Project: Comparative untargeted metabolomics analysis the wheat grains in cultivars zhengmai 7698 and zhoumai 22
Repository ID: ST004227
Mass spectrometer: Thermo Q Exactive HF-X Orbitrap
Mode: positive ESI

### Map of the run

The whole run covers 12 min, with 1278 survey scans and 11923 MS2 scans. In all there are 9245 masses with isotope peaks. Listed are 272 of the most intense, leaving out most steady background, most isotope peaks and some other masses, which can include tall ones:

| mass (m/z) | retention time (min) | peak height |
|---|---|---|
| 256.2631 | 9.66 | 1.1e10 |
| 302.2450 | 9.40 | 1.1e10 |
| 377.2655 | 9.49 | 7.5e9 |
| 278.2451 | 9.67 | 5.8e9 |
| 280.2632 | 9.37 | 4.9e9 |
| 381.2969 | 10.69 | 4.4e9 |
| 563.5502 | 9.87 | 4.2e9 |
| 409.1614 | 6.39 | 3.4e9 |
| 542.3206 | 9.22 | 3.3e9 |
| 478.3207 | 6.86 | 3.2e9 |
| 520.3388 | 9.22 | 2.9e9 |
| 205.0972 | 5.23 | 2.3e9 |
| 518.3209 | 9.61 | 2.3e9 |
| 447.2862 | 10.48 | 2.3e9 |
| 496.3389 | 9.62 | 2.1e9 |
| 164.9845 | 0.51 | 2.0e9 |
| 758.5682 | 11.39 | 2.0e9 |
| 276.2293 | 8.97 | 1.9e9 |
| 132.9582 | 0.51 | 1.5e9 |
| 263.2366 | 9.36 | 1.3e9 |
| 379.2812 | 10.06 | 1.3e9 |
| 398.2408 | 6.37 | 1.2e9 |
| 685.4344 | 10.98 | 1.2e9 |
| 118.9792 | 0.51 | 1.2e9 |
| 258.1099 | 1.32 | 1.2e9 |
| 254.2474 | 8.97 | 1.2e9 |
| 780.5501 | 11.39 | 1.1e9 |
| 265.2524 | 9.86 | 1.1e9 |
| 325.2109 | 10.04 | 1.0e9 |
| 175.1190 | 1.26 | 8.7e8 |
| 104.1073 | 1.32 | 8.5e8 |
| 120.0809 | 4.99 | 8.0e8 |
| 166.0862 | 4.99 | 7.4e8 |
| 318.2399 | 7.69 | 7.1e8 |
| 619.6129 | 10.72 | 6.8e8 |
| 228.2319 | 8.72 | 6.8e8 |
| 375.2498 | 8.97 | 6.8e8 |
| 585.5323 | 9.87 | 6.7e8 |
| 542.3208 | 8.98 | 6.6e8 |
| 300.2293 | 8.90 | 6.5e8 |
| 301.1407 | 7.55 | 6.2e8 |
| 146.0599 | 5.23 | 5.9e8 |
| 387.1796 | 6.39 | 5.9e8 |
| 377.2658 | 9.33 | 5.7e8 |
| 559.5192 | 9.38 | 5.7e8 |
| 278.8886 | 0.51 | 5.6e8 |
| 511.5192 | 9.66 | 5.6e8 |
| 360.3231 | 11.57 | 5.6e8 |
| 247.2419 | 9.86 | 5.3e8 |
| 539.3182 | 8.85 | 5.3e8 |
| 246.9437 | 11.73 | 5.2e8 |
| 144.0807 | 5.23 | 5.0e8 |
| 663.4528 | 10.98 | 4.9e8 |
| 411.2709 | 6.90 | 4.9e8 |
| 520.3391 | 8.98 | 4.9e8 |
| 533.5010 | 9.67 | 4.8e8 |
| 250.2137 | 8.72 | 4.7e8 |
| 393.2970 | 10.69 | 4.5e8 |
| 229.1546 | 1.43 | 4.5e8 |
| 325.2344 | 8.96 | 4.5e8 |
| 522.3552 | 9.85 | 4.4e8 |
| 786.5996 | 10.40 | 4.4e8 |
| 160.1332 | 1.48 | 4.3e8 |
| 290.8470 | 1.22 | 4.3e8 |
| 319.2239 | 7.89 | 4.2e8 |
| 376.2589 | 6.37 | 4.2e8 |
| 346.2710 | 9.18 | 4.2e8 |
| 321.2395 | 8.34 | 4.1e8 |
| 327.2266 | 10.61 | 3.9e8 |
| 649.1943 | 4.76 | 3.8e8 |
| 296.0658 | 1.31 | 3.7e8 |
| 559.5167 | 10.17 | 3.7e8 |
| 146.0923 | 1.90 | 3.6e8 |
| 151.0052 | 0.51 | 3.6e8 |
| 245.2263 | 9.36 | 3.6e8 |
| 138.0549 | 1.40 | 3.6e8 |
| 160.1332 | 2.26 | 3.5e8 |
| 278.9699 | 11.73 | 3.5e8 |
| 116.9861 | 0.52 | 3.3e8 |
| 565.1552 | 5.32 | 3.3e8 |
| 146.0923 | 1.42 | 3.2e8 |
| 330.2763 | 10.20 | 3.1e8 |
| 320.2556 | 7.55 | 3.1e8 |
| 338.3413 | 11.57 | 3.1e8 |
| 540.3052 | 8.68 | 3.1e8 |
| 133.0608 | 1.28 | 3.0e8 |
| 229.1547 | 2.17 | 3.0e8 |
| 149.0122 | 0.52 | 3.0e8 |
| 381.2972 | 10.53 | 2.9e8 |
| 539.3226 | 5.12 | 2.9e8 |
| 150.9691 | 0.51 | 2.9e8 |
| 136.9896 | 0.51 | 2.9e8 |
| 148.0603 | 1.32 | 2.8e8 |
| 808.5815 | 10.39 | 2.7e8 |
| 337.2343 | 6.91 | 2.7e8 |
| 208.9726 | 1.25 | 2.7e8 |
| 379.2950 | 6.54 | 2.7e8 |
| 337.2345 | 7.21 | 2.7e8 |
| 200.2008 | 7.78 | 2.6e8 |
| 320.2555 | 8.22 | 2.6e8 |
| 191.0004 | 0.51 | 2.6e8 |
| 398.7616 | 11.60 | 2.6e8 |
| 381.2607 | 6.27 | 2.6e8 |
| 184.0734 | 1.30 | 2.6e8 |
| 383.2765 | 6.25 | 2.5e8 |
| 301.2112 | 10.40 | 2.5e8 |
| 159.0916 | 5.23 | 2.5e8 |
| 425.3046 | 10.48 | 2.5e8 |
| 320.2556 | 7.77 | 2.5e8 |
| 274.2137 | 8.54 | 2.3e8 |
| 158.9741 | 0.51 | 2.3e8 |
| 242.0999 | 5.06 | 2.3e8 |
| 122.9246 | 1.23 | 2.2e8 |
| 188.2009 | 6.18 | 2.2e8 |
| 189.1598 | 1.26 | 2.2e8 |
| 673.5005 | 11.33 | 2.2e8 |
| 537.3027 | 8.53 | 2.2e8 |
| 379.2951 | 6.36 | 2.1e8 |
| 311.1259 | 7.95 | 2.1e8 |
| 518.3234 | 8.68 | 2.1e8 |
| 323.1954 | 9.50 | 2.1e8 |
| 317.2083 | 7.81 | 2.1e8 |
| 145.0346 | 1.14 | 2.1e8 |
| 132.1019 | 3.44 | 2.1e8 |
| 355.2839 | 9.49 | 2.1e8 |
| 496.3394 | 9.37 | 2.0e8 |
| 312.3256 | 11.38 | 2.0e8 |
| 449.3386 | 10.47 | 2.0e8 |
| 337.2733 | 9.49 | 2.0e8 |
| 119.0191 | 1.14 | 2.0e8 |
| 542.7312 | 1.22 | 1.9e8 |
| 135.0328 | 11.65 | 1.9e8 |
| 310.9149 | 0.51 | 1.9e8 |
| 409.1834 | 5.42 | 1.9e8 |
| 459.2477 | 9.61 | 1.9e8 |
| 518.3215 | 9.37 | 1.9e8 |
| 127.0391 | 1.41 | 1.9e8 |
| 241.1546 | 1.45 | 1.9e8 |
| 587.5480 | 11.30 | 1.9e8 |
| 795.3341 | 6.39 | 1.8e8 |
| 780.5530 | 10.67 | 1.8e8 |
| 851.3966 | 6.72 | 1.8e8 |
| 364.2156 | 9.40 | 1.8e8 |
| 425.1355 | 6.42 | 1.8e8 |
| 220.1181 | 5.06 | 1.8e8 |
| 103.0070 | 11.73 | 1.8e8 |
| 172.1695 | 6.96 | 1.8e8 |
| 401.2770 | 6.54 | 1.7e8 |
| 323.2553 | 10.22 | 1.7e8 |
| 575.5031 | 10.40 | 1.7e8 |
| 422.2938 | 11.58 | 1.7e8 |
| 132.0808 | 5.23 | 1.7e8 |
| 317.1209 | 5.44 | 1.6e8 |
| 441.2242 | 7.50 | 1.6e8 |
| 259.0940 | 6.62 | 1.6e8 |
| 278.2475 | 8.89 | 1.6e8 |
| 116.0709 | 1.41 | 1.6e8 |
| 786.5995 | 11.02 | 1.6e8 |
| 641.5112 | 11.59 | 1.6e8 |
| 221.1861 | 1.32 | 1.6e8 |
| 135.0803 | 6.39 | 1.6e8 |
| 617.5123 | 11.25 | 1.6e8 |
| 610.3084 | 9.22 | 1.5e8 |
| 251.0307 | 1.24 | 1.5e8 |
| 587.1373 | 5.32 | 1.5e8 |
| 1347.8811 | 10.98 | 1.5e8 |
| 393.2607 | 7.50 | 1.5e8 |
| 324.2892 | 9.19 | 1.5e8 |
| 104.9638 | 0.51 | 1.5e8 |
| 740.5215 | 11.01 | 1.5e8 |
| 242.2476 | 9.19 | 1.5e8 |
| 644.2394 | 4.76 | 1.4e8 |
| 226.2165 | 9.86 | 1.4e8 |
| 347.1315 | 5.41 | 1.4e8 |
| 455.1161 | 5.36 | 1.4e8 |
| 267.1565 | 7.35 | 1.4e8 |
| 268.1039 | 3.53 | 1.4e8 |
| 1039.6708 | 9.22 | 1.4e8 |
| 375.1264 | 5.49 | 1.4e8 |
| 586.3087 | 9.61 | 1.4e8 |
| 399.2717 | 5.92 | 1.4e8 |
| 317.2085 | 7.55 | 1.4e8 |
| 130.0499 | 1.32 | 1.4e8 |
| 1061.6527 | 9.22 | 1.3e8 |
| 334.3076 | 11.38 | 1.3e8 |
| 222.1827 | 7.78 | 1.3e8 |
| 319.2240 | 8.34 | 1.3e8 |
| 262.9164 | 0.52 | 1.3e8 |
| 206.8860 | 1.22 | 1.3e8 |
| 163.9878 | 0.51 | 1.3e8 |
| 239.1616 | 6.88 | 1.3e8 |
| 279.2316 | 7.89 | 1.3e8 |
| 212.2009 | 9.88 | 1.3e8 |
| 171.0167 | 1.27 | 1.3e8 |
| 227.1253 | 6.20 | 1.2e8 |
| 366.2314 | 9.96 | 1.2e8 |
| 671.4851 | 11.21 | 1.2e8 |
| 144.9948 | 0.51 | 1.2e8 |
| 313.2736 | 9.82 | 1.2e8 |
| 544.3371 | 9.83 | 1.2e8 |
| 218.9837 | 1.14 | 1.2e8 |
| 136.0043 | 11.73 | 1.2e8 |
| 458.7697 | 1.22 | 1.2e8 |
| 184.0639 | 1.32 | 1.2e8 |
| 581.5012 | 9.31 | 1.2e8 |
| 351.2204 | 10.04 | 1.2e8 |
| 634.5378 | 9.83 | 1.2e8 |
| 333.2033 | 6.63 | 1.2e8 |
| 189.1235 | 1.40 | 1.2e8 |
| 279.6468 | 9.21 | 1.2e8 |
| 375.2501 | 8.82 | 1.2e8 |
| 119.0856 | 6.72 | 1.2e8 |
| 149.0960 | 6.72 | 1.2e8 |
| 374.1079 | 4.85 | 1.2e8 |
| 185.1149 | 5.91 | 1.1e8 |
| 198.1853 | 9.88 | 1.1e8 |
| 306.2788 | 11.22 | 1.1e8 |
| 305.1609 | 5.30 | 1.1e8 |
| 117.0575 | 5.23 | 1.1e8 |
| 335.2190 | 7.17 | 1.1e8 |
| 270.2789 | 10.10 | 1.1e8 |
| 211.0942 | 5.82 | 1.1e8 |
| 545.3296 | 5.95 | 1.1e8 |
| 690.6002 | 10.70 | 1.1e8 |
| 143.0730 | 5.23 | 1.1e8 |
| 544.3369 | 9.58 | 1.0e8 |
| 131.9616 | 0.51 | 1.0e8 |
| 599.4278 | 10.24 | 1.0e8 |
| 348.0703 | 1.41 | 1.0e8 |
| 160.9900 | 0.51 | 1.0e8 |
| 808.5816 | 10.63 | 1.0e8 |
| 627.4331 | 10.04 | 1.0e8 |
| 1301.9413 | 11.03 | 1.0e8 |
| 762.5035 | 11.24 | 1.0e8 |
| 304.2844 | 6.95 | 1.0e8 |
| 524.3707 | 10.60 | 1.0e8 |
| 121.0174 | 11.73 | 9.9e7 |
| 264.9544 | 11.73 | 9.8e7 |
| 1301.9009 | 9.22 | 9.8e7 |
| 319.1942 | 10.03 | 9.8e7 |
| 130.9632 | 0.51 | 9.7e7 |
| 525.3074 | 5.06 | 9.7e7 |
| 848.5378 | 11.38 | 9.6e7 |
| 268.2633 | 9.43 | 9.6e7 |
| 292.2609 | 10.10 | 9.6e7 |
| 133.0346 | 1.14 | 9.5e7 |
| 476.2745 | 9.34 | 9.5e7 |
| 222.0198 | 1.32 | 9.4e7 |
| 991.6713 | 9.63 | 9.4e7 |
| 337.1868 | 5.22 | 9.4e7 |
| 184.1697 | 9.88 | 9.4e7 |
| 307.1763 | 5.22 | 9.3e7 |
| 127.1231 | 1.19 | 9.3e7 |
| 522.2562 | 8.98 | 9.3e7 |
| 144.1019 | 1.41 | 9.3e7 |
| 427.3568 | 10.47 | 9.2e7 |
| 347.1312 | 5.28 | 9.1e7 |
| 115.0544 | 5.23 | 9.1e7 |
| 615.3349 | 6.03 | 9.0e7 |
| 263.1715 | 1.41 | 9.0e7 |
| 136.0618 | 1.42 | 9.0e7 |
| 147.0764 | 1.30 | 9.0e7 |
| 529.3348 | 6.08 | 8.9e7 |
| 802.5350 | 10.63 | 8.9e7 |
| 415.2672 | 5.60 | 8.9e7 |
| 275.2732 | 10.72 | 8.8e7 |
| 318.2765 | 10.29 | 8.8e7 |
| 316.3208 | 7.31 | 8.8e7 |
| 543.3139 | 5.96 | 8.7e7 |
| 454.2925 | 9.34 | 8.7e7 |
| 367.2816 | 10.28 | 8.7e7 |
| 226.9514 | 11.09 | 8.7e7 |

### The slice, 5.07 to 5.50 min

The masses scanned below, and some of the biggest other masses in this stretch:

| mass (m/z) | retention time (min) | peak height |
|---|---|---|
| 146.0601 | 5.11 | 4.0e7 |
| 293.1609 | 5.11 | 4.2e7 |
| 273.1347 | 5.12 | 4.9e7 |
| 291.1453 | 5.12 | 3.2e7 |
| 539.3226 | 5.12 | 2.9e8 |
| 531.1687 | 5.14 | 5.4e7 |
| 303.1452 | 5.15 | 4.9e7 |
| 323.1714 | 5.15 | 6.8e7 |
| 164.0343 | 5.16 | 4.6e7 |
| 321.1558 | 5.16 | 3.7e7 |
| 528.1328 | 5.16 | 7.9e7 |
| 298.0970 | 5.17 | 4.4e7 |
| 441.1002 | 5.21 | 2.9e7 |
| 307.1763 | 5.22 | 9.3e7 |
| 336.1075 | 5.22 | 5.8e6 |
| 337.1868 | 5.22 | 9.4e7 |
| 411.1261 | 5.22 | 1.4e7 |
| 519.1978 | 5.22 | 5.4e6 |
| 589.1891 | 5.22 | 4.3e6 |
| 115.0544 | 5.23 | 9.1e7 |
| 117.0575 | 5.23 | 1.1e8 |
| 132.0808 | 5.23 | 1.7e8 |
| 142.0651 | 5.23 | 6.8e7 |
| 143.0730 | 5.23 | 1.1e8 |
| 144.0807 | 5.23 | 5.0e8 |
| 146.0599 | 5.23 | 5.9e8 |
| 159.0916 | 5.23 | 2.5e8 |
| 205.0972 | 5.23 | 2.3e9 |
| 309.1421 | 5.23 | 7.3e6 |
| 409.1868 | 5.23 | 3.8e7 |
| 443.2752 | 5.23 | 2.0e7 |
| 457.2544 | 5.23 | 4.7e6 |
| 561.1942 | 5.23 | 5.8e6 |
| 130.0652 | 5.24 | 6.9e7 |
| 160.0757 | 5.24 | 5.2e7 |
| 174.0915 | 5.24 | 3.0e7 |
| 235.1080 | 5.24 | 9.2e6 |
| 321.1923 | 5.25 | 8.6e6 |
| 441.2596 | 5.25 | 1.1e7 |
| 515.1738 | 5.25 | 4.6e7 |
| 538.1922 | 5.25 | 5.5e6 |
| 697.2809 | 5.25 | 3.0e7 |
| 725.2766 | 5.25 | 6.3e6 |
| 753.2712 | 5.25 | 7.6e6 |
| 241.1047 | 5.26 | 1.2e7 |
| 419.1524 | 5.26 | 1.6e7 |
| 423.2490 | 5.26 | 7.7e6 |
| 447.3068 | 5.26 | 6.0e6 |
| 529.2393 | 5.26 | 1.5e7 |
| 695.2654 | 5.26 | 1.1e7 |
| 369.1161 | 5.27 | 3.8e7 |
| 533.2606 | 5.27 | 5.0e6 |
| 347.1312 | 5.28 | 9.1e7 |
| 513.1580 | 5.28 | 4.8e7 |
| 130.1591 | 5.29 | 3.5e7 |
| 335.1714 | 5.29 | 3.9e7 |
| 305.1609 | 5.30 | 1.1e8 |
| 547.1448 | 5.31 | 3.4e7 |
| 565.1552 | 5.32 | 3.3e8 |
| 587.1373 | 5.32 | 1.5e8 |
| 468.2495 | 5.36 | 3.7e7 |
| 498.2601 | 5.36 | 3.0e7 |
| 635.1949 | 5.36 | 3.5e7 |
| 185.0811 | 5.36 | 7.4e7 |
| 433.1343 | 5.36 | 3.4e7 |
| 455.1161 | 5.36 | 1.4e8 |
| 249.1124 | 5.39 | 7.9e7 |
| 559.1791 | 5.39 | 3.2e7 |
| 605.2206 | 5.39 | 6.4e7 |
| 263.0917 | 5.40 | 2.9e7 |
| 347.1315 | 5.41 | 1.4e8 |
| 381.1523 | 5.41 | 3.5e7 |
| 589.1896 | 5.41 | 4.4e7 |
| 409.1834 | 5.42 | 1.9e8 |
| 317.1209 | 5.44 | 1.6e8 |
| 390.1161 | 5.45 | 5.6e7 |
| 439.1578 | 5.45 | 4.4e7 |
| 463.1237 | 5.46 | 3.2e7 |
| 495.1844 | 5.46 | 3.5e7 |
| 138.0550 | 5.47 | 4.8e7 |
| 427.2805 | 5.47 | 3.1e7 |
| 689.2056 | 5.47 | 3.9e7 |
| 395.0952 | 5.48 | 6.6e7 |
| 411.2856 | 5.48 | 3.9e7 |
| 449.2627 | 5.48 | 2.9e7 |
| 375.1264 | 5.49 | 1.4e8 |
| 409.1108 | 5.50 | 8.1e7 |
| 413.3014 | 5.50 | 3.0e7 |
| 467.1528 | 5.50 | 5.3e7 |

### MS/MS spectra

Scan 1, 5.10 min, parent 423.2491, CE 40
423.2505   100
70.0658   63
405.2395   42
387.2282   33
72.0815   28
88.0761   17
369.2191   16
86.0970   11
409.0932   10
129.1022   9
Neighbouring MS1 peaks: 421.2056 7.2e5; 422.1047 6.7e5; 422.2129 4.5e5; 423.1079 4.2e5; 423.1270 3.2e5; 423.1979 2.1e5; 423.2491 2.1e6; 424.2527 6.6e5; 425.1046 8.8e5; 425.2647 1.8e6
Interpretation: Losses from the precursor: H2O to 405.2395, 2 H2O to 387.2282, 3 H2O to 369.2191. Ranked ion formulas (unconfirmed): C22H35N2O6+, score 0.89. Top candidate: [M+H]+ of C22H34N2O6. If C22H35N2O6+: fragment formulas: 405.2395 C22H33N2O5+, 387.2282 C22H31N2O4+, 369.2191 C22H29N2O3+, 129.1022 C6H13N2O+, 88.0761 C4H10NO+, 86.0970 C5H12N+, 72.0815 C4H10N+, 70.0658 C4H8N+.

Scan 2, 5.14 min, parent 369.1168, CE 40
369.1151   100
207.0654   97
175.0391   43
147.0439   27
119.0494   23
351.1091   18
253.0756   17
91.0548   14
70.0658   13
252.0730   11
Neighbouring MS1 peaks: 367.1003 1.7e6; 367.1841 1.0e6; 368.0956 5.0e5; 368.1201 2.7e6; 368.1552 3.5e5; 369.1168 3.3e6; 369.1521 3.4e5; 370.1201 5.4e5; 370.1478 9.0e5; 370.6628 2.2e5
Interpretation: Losses from the precursor: C6H10O5 to 207.0654. By mass alone: 91.0548 C7H7+, 70.0658 C4H8N+.

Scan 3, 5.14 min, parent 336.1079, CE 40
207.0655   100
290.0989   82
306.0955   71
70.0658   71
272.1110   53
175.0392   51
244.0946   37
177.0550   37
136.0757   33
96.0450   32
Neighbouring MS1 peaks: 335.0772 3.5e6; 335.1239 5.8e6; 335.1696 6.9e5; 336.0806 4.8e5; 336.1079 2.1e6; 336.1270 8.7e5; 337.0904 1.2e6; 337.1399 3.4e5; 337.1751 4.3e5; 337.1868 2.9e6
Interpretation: Tentative composition C16H18NO7+.
Peaks:
- 207.0655 C11H11O4+
- 177.0550 C10H9O3+
- 175.0392 C10H7O3+
- 136.0757 C8H10NO+
- 96.0450 C5H6NO+
- 70.0658 C4H8N+

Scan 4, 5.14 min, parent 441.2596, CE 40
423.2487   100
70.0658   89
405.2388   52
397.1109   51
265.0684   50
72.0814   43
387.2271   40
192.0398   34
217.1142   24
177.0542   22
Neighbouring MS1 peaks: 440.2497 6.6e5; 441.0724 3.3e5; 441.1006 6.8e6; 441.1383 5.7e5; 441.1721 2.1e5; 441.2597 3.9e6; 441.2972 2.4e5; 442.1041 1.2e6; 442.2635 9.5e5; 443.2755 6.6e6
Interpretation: Losses from the precursor: 2 H2O to 405.2388. By mass alone: 72.0814 C4H10N+, 70.0658 C4H8N+. The spectrum may be mixed.

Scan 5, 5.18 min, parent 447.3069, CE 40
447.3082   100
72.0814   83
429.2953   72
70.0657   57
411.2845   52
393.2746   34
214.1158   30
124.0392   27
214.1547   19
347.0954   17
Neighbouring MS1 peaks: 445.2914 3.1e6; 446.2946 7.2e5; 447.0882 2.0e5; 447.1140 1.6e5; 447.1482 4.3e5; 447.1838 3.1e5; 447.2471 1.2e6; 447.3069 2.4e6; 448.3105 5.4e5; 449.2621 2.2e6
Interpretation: Ranked ion formulas (unconfirmed): C22H43N2O7+, score 0.87. Top candidate: [M+H]+ of C22H42N2O7. If C22H43N2O7+: peaks explained: 429.2953 C22H41N2O6+, 411.2845 C22H39N2O5+, 393.2746 C22H37N2O4+, 124.0392 C6H6NO2+, 72.0814 C4H10N+, 70.0657 C4H8N+.

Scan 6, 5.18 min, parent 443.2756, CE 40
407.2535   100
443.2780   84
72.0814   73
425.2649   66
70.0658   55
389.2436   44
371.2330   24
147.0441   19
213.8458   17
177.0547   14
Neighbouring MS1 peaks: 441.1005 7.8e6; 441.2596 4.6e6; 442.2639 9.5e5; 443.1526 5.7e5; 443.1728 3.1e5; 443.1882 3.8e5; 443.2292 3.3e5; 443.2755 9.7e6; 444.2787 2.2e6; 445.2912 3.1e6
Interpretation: Tentative composition C22H39N2O7+. Another ion of the same compound would help confirm this.
Peaks:
- 443.2780 precursor
- 425.2649 C22H37N2O6+
- 407.2535 C22H35N2O5+
- 389.2436 C22H33N2O4+
- 371.2330 C22H31N2O3+
- 177.0547 C10H9O3+
- 147.0441 C9H7O2+
- 72.0814 C4H10N+
- 70.0658 C4H8N+

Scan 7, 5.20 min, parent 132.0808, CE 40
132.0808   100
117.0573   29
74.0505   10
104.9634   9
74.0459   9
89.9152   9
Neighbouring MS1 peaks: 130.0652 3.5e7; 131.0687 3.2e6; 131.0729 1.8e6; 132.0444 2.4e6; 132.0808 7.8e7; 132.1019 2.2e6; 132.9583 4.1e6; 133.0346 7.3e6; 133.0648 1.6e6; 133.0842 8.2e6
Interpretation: Ion formula C9H10N+; adduct and structure open.

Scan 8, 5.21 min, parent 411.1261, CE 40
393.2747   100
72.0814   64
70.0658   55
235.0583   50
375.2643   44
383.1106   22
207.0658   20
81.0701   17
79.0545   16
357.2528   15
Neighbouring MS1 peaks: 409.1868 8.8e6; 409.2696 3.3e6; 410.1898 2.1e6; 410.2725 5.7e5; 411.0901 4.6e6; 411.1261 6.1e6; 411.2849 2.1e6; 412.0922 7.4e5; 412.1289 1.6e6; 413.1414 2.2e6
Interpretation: By mass alone: 81.0701 C6H9+, 79.0545 C6H7+, 72.0814 C4H10N+, 70.0658 C4H8N+. The spectrum may be mixed.

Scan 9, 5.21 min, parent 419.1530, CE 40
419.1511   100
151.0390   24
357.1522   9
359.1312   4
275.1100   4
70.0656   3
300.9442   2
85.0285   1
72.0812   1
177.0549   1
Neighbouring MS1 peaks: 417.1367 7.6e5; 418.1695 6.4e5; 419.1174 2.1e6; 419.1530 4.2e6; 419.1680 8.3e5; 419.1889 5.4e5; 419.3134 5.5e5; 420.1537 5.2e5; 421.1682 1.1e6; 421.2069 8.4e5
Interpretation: Ranked ion formulas (unconfirmed): C20H21F2N4O4+, score 0.55; C20H24FN4O3S+, score 0.34. Top candidate: [M+H]+ of C20H20F2N4O4. If C20H21F2N4O4+: fragment formulas: 359.1312 C18H17F2N4O2+, 357.1522 C19H19F2N4O+, 177.0549 C10H9O3+, 151.0390 C8H7O3+, 85.0285 C4H5O2+, 72.0812 C4H10N+, 70.0656 C4H8N+.

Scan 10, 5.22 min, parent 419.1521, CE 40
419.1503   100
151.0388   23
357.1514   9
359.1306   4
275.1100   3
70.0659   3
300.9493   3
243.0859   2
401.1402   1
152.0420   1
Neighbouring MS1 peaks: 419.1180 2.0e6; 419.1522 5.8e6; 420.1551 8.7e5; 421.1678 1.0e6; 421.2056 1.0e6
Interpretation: By mass alone: 70.0659 C4H8N+.

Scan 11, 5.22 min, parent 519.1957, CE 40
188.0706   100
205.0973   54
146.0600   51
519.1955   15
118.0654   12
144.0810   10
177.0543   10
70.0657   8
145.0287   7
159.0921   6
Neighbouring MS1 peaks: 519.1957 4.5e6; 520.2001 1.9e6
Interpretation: By mass alone: 159.0921 C10H11N2+, 144.0810 C10H10N+, 118.0654 C8H8N+, 70.0657 C4H8N+.

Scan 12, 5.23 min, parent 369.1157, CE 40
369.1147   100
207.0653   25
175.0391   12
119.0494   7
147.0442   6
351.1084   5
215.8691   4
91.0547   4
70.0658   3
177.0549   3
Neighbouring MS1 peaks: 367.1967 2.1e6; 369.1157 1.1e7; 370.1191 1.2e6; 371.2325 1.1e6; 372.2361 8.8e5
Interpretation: By mass alone: 91.0547 C7H7+, 70.0658 C4H8N+.

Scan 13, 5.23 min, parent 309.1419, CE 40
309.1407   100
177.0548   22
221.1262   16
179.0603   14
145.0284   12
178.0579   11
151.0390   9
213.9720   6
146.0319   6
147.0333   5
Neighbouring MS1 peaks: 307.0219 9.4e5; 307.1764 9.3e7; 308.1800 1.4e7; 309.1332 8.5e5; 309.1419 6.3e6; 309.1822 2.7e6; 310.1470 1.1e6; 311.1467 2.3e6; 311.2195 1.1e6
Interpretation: Ranked ion formulas (unconfirmed): C13H22N2NaO5+, score 0.10.

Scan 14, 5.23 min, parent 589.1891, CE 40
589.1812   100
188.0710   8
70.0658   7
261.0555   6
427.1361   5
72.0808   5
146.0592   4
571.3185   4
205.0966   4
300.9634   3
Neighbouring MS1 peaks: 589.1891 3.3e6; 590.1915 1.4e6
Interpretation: Losses from the precursor: C6H10O5 to 427.1361. By mass alone: 72.0808 C4H10N+, 70.0658 C4H8N+.

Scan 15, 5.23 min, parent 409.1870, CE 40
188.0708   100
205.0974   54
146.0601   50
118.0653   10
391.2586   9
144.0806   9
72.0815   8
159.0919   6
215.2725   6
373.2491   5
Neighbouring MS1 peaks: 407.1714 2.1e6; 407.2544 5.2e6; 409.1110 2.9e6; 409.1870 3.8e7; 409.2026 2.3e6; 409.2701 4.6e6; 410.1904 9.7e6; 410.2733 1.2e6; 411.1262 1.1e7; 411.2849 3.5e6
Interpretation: Ion formula C22H25N4O4+; adduct and structure open.
Peaks:
- 205.0974 C11H13N2O2+
- 188.0708 C11H10NO2+
- 159.0919 C10H11N2+
- 146.0601 C9H8NO+
- 144.0806 C10H10N+
- 118.0653 C8H8N+
- 72.0815 C4H10N+

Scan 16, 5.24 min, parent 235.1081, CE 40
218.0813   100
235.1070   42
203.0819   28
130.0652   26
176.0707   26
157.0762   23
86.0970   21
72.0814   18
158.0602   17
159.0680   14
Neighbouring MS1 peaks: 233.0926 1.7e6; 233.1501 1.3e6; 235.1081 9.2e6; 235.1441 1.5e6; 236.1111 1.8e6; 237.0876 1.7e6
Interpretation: Likely formula C12H14N2O3 ([M+H]+, ion C12H15N2O3+).
Peaks:
- 235.1070 precursor
- 218.0813 C12H12NO3+
- 203.0819 C11H11N2O2+
- 176.0707 C10H10NO2+
- 159.0680 C10H9NO+•
- 158.0602 C10H8NO+
- 157.0762 C10H9N2+
- 130.0652 C9H8N+
- 72.0814 C4H10N+

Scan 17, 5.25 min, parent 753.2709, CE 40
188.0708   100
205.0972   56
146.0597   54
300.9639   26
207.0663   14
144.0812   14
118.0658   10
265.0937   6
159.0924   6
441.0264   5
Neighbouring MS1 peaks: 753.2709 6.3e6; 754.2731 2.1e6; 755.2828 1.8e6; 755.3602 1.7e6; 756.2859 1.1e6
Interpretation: Ranked ion formulas (unconfirmed): C34H45N2O17+, score 0.63. If C34H45N2O17+: assigned ions: 441.0264 C12H13N2O16+, 265.0937 C10H17O8+, 207.0663 C11H11O4+, 205.0972 C11H13N2O2+, 188.0708 C11H10NO2+, 159.0924 C10H11N2+, 146.0597 C9H8NO+, 144.0812 C10H10N+, 118.0658 C8H8N+.

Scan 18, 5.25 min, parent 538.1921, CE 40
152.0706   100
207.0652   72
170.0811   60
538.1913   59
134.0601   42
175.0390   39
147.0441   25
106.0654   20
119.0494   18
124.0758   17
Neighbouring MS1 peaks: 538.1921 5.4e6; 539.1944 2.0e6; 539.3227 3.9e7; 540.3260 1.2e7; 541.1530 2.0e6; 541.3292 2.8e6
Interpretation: Ion formula C25H32NO12+; adduct and structure open.
Peaks:
- 538.1913 precursor
- 207.0652 C11H11O4+
- 175.0390 C10H7O3+
- 170.0811 C8H12NO3+
- 152.0706 C8H10NO2+
- 147.0441 C9H7O2+
- 134.0601 C8H8NO+
- 124.0758 C7H10NO+
- 119.0494 C8H7O+
- 106.0654 C7H8N+

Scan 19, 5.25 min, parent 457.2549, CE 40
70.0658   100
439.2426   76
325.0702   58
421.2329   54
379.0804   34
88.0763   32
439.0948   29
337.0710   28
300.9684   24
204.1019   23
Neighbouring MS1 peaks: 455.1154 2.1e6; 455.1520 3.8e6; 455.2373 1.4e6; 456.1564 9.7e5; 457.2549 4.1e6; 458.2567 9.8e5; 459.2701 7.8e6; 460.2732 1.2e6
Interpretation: By mass alone: 88.0763 C4H10NO+, 70.0658 C4H8N+.

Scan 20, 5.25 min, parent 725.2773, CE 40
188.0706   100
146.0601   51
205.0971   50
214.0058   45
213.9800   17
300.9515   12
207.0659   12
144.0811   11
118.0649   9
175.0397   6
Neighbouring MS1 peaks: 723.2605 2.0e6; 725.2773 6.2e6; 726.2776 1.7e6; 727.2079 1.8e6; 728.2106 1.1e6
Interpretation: By mass alone: 144.0811 C10H10N+, 118.0649 C8H8N+.

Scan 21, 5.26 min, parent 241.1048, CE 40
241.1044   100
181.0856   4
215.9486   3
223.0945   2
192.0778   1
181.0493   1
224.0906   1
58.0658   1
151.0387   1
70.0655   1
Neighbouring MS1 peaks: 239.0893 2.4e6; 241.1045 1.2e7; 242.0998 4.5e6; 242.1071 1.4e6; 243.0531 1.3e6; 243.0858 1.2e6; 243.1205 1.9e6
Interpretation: Losses from the precursor: H2O to 223.0945. By mass alone: 70.0655 C4H8N+, 58.0658 C3H8N+.

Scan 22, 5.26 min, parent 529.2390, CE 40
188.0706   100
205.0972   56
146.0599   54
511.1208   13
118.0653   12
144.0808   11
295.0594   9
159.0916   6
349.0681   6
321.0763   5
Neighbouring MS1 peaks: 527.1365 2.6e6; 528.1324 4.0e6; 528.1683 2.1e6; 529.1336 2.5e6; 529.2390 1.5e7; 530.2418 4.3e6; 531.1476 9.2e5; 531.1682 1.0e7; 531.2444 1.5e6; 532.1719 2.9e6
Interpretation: By mass alone: 159.0916 C10H11N2+, 144.0808 C10H10N+, 118.0653 C8H8N+.

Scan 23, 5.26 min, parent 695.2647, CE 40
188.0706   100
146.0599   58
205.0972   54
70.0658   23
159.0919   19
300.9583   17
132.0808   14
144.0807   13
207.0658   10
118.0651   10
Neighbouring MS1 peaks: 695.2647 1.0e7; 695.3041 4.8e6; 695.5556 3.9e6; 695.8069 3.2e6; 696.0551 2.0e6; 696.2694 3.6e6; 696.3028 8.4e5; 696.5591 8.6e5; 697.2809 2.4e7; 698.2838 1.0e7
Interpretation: By mass alone: 159.0919 C10H11N2+, 144.0807 C10H10N+, 132.0808 C9H10N+, 118.0651 C8H8N+, 70.0658 C4H8N+. The spectrum may be mixed.

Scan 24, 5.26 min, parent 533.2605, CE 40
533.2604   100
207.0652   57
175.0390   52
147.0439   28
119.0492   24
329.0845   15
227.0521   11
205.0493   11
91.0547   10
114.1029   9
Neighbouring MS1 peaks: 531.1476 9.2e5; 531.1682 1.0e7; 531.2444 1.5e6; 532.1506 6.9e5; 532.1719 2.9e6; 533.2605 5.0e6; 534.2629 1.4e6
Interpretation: By mass alone: 114.1029 C5H12N3+, 91.0547 C7H7+. Ranked ion formulas (unconfirmed): C26H37N4O8+, score 0.11.

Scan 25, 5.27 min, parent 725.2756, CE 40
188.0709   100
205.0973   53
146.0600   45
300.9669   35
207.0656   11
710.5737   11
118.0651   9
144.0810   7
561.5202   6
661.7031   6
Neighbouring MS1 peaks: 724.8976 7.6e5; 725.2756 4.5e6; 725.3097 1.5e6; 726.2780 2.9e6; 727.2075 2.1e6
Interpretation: Ranked ion formulas (unconfirmed): C33H45N2O16+, score 0.65. If C33H45N2O16+: peaks explained: 207.0656 C11H11O4+, 205.0973 C11H13N2O2+, 188.0709 C11H10NO2+, 146.0600 C9H8NO+, 144.0810 C10H10N+, 118.0651 C8H8N+.

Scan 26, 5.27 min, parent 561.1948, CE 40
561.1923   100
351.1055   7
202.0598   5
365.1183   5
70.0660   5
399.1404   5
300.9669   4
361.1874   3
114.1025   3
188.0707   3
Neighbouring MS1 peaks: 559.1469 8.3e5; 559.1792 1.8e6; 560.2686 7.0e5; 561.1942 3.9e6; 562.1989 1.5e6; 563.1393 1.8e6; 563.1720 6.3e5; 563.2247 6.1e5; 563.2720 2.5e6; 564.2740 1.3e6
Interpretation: By mass alone: 114.1025 C5H12N3+, 70.0660 C4H8N+.

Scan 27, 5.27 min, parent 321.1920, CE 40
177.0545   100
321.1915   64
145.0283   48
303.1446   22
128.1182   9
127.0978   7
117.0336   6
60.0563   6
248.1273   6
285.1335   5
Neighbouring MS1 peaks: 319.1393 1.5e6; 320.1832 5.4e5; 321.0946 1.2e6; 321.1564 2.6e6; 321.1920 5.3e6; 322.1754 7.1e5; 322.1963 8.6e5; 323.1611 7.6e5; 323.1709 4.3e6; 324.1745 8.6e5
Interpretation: Likely formula C16H24N4O3 ([M+H]+, ion C16H25N4O3+).
Ranked candidates for C16H24N4O3 [M+H]+:
- CN=C(N)NCCCCNC(=O)C=Cc1ccc(O)c(OC)c1 (in silico) 20%
- something else 80%
Peaks:
- 321.1915 precursor
- 177.0545 C10H9O3+
- 145.0283 C9H5O2+
- 128.1182 C6H14N3+
- 127.0978 C5H11N4+
- 117.0336 C8H5O+

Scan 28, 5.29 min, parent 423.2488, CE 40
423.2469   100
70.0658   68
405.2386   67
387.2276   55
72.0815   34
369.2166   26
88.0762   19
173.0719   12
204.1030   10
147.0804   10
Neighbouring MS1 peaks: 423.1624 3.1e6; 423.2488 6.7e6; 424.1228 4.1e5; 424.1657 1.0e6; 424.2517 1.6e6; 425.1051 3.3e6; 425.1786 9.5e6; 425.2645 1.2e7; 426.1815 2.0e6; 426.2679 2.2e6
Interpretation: Tentative composition C22H35N2O6+.
Peaks:
- 423.2469 precursor
- 405.2386 C22H33N2O5+
- 387.2276 C22H31N2O4+
- 369.2166 C22H29N2O3+
- 204.1030 C12H14NO2+
- 173.0719 C10H9N2O+
- 147.0804 C10H11O+
- 88.0762 C4H10NO+
- 72.0815 C4H10N+
- 70.0658 C4H8N+

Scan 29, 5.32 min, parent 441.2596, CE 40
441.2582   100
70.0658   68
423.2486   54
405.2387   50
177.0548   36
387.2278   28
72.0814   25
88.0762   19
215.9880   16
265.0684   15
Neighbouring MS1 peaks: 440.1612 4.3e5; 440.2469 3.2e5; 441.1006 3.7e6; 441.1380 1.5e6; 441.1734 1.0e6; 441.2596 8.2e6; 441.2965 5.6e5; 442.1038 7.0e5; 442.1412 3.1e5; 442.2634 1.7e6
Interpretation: Losses from the precursor: 2 H2O to 405.2387, 3 H2O to 387.2278. Ranked ion formulas (unconfirmed): C22H37N2O7+, score 0.82. Top candidate: [M+H]+ of C22H36N2O7. If C22H37N2O7+: assigned product ions: 423.2486 C22H35N2O6+, 405.2387 C22H33N2O5+, 387.2278 C22H31N2O4+, 177.0548 C10H9O3+, 88.0762 C4H10NO+, 72.0814 C4H10N+, 70.0658 C4H8N+.

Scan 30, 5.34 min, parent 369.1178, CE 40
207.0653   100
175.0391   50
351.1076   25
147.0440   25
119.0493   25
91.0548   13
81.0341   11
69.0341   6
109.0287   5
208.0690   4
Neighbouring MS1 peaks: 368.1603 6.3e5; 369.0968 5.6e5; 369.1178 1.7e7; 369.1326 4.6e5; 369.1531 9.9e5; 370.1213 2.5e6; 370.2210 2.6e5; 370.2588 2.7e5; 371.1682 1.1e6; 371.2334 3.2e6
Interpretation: Ion formula C17H21O9+; adduct and structure open.
Peaks:
- 351.1076 C17H19O8+
- 207.0653 C11H11O4+
- 175.0391 C10H7O3+
- 147.0440 C9H7O2+
- 119.0493 C8H7O+
- 109.0287 C6H5O2+
- 91.0548 C7H7+
- 81.0341 C5H5O+
- 69.0341 C4H5O+

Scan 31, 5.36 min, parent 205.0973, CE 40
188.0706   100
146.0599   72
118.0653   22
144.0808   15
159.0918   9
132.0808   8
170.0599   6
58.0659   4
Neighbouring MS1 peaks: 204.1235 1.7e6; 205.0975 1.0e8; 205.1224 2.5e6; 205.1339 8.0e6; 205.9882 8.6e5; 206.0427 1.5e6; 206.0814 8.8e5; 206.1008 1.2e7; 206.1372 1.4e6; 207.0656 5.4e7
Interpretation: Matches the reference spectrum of Tryptophan. Formula C11H12N2O2, ion [M+H]+, structure c1ccc2c(CC(N)C(=O)O)c[nH]c2c1. The isomer O=C(O)CNCc1c[nH]c2ccccc12 fits about as well.
Peaks:
- 188.0706 C11H10NO2+
- 170.0599 C11H8NO+
- 159.0918 C10H11N2+
- 146.0599 C9H8NO+
- 144.0808 C10H10N+
- 132.0808 C9H10N+
- 118.0653 C8H8N+

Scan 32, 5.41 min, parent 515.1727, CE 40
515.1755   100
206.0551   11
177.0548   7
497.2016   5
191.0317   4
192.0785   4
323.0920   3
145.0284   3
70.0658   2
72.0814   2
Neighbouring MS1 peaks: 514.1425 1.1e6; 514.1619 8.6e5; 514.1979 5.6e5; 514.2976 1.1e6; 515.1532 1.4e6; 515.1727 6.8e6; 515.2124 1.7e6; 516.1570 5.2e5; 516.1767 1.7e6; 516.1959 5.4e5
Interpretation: By mass alone: 72.0814 C4H10N+, 70.0658 C4H8N+.

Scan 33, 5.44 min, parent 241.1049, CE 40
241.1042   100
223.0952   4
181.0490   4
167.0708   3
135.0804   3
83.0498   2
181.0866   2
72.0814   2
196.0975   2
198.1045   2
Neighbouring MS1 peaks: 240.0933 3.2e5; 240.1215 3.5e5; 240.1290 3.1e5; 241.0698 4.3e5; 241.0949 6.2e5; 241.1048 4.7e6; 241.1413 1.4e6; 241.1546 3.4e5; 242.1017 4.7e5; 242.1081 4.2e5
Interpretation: Losses from the precursor: H2O to 223.0952. By mass alone: 83.0498 C5H7O+, 72.0814 C4H10N+.

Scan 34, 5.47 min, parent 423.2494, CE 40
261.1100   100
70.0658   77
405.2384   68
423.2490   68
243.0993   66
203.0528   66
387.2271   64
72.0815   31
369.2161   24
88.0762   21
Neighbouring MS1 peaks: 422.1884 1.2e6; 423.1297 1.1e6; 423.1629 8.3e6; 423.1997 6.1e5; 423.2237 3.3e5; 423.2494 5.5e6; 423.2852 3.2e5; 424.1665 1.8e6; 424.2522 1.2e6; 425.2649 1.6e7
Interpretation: Ranked ion formulas (unconfirmed): C22H35N2O6+, score 0.77. Top candidate: [M+H]+ of C22H34N2O6. If C22H35N2O6+: assigned product ions: 405.2384 C22H33N2O5+, 387.2271 C22H31N2O4+, 261.1100 C10H17N2O6+, 243.0993 C10H15N2O5+, 88.0762 C4H10NO+, 72.0815 C4H10N+, 70.0658 C4H8N+. The spectrum may be mixed.

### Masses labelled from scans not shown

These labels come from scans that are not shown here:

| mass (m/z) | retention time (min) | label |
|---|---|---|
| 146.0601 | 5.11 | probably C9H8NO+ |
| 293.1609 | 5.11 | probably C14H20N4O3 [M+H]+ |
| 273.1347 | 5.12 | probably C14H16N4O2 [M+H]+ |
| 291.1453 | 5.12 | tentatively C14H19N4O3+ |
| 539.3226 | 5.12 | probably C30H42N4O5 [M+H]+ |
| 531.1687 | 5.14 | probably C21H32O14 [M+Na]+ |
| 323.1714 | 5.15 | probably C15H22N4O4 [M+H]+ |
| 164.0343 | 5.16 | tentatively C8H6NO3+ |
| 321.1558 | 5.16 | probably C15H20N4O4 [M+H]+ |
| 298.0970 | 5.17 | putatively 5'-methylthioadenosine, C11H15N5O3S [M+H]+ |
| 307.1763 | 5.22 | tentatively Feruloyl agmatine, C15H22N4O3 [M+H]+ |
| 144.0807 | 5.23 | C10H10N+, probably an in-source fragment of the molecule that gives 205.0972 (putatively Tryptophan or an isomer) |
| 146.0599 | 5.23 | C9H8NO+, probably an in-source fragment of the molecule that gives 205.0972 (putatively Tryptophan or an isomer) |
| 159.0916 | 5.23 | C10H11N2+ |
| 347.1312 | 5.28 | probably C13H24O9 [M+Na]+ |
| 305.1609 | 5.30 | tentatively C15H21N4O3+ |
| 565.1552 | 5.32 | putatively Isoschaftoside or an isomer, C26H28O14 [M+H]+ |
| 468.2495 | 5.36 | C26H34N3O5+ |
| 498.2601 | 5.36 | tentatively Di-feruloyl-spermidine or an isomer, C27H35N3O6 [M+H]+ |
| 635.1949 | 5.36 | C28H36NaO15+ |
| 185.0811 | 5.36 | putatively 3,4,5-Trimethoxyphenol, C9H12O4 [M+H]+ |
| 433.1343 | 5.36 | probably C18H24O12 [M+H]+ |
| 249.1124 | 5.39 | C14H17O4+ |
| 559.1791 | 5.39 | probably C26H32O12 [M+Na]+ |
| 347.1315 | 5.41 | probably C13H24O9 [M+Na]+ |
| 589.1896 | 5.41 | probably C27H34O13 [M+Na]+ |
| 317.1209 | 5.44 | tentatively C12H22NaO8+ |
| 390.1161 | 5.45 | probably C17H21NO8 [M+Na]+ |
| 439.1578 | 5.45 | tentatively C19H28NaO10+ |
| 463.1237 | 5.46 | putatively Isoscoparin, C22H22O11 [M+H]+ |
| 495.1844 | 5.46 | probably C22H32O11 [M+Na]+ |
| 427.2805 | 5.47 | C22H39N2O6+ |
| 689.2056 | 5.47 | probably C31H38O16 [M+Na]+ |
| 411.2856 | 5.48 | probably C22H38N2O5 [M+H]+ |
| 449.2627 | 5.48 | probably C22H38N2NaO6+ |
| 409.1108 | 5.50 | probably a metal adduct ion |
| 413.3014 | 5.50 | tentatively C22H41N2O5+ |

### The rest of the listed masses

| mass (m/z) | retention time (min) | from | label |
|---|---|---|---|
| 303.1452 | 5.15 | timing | probably [M+H-H2O]+ of the molecule that gives 321.1558 (C15H20N4O4) |
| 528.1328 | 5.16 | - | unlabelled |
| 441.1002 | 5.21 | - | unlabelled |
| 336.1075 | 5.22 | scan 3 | tentatively C16H18NO7+ |
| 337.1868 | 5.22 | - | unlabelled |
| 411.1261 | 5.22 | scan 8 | unlabelled |
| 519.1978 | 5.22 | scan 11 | unlabelled |
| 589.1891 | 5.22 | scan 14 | unlabelled |
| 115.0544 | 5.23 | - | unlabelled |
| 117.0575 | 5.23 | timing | probably an in-source fragment of the molecule that gives 132.0808 (C9H10N+) |
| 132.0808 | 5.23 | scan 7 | probably C9H10N+ |
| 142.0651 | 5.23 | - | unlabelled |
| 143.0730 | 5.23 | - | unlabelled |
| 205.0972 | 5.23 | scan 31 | putatively Tryptophan or an isomer, C11H12N2O2 [M+H]+ |
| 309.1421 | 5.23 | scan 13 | unlabelled |
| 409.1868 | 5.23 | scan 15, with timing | probably [2M+H]+ of the molecule that gives 205.0972 (putatively Tryptophan or an isomer) |
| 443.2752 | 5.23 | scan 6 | tentatively C22H39N2O7+ |
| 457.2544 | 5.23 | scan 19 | unlabelled |
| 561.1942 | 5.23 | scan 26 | unlabelled |
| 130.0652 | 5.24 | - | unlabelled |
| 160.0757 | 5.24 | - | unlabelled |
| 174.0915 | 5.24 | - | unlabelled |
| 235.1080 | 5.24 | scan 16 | probably C12H14N2O3 [M+H]+ |
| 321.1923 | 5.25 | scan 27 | probably C16H24N4O3 [M+H]+ |
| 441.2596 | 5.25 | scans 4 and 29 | unlabelled |
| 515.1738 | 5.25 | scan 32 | unlabelled |
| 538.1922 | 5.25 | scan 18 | C25H32NO12+ |
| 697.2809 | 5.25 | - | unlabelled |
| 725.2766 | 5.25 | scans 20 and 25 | unlabelled |
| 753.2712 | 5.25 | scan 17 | unlabelled |
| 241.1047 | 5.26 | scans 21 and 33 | unlabelled |
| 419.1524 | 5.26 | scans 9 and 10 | unlabelled |
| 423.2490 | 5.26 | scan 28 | tentatively C22H35N2O6+ |
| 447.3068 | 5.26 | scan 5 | unlabelled |
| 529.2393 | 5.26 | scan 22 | unlabelled |
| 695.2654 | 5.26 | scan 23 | unlabelled |
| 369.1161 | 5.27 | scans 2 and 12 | unlabelled |
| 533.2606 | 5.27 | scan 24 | unlabelled |
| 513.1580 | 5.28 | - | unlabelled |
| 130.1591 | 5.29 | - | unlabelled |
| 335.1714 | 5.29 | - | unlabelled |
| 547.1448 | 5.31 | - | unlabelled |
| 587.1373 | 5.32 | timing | probably [M+Na]+ of the molecule that gives 565.1552 (putatively Isoschaftoside or an isomer) |
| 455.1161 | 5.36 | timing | probably [M+Na]+ of the molecule that gives 433.1343 (C18H24O12) |
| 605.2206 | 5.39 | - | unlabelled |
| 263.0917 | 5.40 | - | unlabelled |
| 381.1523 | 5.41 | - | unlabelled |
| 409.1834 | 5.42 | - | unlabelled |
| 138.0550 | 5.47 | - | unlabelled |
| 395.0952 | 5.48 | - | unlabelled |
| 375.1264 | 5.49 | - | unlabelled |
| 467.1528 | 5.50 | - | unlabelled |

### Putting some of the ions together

- At 5.16 min, 2 masses probably come from one molecule, C15H20N4O4: 321.1558 [M+H]+ and 303.1452 [M+H-H2O]+.
- At 5.23 min, 4 masses probably come from one molecule, putatively Tryptophan or an isomer (C11H12N2O2): 205.0972 [M+H]+, 409.1868 [2M+H]+, 144.0807 fragment and 146.0599 fragment.
- At 5.32 min, 2 masses probably come from one molecule, putatively Isoschaftoside or an isomer (C26H28O14): 565.1552 [M+H]+ and 587.1373 [M+Na]+.
- At 5.36 min, 2 masses probably come from one molecule, C18H24O12: 433.1343 [M+H]+ and 455.1161 [M+Na]+.